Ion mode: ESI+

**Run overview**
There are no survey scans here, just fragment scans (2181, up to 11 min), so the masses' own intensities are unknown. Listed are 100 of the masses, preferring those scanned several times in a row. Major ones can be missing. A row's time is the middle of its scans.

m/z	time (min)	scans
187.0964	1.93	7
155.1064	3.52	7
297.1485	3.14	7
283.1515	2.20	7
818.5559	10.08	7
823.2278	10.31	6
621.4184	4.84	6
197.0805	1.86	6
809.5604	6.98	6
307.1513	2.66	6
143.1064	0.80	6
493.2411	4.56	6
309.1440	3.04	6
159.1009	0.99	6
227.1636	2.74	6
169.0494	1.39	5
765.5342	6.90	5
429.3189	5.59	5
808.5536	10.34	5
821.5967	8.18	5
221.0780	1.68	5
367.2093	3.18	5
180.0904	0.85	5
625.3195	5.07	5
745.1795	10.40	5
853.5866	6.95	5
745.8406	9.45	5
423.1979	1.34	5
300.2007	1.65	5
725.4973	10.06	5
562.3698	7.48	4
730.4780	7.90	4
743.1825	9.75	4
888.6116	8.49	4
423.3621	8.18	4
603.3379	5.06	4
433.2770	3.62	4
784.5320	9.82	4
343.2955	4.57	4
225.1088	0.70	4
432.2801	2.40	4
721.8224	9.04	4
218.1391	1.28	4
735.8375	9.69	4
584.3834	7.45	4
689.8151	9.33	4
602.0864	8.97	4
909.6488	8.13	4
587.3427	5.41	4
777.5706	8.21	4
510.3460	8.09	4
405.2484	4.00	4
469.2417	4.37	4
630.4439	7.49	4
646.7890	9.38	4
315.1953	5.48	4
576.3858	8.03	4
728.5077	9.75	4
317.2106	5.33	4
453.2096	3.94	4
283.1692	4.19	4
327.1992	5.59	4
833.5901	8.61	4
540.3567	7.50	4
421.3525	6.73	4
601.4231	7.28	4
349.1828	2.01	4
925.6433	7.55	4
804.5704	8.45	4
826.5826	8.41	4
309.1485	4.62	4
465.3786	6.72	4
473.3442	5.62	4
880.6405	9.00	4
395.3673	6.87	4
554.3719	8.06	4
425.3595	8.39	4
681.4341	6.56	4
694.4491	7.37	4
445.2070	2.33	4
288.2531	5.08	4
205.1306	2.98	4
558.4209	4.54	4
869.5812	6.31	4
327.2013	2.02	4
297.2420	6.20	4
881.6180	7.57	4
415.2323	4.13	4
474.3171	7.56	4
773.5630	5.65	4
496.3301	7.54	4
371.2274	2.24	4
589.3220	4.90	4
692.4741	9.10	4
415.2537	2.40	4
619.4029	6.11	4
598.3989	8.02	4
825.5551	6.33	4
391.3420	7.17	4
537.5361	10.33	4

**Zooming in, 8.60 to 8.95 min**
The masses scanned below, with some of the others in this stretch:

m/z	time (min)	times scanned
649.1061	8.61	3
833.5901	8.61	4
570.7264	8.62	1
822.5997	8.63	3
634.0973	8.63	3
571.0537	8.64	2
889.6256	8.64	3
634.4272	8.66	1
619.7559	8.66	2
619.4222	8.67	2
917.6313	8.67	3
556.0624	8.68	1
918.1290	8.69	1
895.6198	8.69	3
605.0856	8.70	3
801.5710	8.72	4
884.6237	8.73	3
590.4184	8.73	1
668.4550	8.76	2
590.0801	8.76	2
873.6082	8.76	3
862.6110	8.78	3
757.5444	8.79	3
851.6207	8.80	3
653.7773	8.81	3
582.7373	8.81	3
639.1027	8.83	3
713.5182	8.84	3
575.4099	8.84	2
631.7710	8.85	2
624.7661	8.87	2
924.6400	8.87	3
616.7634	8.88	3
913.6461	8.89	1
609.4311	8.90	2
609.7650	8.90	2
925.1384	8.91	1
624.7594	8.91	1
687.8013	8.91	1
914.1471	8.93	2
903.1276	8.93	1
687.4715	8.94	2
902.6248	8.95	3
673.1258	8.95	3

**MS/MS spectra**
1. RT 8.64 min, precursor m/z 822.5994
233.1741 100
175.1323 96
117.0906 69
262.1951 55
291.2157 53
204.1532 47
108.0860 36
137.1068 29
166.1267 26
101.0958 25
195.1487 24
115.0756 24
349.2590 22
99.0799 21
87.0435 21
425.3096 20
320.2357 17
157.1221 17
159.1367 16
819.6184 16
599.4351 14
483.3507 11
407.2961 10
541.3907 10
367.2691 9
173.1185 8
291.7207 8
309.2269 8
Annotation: Tentative composition C47H85NO8P+.
Assigned peaks:
  m/z 87.0435 C4H7O2+
  m/z 99.0799 C6H11O+
  m/z 101.0958 C6H13O+
  m/z 115.0756 C6H11O2+
  m/z 117.0906 C6H13O2+
  m/z 157.1221 C9H17O2+
  m/z 159.1367 C9H19O2+
  m/z 175.1323 C9H19O3+
  m/z 233.1741 C12H25O4+
  m/z 291.2157 C15H31O5+

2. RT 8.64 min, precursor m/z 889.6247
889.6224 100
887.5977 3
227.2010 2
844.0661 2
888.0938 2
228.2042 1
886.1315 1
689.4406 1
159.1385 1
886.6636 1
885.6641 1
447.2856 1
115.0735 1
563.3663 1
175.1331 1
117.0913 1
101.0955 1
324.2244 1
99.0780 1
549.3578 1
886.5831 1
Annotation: Tentative composition C46H90NaO14+. This scan alone may not settle the call.

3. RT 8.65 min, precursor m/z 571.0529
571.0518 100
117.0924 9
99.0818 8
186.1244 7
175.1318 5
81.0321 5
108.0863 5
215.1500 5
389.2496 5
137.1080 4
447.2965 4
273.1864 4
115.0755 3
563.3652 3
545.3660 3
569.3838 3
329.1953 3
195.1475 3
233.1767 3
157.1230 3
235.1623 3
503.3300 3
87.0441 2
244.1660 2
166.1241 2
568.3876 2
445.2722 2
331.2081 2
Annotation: Small ions: 115.0755 C6H11O2+, 87.0441 C4H7O2+.

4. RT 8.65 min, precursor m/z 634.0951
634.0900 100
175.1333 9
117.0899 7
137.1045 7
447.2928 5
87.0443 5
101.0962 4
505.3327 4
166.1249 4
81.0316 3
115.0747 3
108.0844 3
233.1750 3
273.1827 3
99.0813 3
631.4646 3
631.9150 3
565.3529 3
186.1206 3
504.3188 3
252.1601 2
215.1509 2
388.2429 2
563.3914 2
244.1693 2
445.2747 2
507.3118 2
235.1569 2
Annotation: Small ions: 101.0962 C6H13O+, 87.0443 C4H7O2+.

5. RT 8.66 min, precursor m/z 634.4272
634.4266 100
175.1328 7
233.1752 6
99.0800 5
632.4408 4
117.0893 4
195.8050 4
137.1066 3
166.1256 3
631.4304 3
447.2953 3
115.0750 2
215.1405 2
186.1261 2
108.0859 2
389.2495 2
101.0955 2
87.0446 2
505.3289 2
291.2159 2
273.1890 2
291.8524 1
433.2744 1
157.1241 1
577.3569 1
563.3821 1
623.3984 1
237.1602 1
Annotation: Small ions: 137.1066 C8H13N2+, 115.0750 C6H11O2+, 87.0446 C4H7O2+.

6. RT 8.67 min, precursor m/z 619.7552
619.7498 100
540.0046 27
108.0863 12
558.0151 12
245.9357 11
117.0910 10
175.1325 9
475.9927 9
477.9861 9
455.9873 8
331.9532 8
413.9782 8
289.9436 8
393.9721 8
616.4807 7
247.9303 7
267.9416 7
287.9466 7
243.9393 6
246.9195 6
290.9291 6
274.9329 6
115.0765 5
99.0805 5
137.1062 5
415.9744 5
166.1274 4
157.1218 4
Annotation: Likely inorganic or metal-containing ion. This scan alone may not settle the call.

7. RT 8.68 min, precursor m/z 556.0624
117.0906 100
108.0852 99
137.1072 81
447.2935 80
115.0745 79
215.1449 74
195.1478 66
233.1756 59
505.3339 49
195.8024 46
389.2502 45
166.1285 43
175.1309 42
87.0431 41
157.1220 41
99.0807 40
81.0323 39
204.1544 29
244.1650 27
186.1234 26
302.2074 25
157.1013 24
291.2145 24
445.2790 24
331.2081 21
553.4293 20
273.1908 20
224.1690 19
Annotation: Small ions: 157.1220 C9H17O2+, 157.1013 C12H13+, 137.1072 C8H13N2+, 99.0807 C6H11O+.

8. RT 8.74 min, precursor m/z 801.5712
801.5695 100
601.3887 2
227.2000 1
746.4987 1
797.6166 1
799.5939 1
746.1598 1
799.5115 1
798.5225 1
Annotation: Tentative composition C42H82NaO12+. This scan alone may not settle the call.

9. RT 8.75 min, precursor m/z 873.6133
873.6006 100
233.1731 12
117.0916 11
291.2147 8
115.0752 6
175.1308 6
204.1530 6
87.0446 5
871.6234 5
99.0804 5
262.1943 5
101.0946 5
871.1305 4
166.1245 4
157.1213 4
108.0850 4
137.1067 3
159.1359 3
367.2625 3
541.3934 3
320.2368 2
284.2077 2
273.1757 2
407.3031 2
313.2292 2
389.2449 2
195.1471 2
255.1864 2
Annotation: Small ions: 137.1067 C8H13N2+, 115.0752 C6H11O2+, 99.0804 C6H11O+, 87.0446 C4H7O2+.

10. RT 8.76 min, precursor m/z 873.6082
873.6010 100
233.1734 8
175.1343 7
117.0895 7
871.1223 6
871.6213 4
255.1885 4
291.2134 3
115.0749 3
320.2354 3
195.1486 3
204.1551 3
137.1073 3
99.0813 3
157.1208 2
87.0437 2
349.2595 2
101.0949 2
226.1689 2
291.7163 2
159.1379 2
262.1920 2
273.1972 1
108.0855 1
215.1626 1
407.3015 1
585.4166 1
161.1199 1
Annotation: Small ions: 159.1379 C9H19O2+, 137.1073 C8H13N2+, 115.0749 C6H11O2+, 87.0437 C4H7O2+.

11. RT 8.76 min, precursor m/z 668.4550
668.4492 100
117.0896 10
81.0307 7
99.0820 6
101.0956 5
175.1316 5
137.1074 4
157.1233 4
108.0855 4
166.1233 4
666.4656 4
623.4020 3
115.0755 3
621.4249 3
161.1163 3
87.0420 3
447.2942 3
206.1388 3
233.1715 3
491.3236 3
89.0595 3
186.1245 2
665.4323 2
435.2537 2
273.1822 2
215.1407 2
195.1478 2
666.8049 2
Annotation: Small ions: 137.1074 C8H13N2+, 115.0755 C6H11O2+, 89.0595 C4H9O2+. Commonly read as 89.0595 (polyethylene glycol unit), though other structures fit.

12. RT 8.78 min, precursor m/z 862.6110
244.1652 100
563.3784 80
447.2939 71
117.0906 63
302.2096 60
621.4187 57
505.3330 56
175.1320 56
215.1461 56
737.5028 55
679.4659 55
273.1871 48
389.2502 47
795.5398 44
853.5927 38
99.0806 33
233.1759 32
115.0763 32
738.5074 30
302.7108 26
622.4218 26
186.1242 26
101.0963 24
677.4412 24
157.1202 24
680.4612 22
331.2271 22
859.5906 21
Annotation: Small ions: 101.0963 C6H13O+, 99.0806 C6H11O+.

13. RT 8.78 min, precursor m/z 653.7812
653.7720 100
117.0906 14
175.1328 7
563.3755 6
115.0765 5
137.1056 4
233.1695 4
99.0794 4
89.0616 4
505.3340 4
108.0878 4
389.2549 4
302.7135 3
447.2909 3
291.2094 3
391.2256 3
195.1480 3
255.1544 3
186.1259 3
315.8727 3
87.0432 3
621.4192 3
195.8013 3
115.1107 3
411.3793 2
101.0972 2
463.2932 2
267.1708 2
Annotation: Small ions: 117.0906 C6H13O2+, 87.0432 C4H7O2+.

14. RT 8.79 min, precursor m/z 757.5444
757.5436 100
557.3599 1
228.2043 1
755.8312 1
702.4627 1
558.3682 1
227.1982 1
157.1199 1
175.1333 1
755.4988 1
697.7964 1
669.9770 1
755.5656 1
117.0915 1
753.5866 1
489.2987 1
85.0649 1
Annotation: Tentative composition C40H78NaO11+. This ion alone may not settle the call.

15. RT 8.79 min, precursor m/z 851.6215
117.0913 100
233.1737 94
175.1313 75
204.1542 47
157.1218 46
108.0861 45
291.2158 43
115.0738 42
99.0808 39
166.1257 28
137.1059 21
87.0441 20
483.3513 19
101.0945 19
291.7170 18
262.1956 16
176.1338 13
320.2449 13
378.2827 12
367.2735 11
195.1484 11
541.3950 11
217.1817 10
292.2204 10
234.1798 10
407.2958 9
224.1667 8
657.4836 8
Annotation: Small ions: 117.0913 C6H13O2+, 99.0808 C6H11O+, 87.0441 C4H7O2+.

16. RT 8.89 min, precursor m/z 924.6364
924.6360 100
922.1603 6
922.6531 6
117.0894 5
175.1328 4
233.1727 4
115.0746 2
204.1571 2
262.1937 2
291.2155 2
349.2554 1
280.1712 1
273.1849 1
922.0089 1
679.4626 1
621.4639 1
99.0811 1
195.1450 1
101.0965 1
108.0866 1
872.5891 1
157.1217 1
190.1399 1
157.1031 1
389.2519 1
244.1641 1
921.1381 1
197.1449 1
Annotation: Small ions: 101.0965 C6H13O+.

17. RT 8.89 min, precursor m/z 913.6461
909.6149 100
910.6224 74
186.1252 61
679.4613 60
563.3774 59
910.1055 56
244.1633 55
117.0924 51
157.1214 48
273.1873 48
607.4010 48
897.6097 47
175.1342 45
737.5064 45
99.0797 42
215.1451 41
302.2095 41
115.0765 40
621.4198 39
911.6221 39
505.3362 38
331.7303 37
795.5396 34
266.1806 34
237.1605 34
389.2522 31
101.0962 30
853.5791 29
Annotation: Small ions: 101.0962 C6H13O+.

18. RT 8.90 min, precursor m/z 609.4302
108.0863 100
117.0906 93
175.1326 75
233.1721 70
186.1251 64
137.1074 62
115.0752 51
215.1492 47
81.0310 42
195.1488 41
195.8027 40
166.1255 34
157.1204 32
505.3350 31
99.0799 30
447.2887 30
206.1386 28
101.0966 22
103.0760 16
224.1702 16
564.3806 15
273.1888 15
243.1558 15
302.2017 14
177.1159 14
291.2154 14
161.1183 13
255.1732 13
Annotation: Small ions: 137.1074 C8H13N2+, 117.0906 C6H13O2+, 115.0752 C6H11O2+, 101.0966 C6H13O+.

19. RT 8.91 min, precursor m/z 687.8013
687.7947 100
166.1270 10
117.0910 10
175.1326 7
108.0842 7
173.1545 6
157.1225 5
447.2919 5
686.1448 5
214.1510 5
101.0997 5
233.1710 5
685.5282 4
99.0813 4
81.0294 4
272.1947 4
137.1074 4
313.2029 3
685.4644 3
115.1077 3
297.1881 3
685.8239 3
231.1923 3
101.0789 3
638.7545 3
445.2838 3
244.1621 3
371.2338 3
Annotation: Small ions: 157.1225 C9H17O2+, 137.1074 C8H13N2+, 117.0910 C6H13O2+.

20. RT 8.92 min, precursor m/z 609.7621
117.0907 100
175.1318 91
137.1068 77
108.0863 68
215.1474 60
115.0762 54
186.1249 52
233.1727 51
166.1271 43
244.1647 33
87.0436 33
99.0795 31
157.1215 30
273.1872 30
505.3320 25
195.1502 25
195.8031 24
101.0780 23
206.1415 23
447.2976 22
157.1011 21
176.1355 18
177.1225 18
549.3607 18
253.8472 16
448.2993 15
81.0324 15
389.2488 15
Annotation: Small ions: 157.1011 C12H13+, 137.1068 C8H13N2+, 117.0907 C6H13O2+, 87.0436 C4H7O2+.

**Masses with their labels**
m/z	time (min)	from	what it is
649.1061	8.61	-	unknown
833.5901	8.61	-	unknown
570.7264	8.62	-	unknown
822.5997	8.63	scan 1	tentatively C47H85NO8P+
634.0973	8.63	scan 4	unknown
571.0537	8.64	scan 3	unknown
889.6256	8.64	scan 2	tentatively C46H90NaO14+
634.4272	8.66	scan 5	unknown
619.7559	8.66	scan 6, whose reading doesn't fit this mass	unknown
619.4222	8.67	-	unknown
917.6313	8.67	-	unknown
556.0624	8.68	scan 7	unknown
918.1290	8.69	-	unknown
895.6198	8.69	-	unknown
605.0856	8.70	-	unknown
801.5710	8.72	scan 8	tentatively C42H82NaO12+
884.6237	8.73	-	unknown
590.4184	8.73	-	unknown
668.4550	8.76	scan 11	unknown
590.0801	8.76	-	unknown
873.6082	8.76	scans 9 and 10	unknown
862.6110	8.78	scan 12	unknown
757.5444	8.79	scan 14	tentatively C40H78NaO11+
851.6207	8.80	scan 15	unknown
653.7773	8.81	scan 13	unknown
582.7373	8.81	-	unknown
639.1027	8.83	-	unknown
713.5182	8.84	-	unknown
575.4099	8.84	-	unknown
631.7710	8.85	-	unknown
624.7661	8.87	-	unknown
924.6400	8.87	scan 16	unknown
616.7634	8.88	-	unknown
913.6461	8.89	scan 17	unknown
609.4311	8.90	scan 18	unknown
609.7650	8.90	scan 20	unknown
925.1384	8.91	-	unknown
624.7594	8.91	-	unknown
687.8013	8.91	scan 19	unknown
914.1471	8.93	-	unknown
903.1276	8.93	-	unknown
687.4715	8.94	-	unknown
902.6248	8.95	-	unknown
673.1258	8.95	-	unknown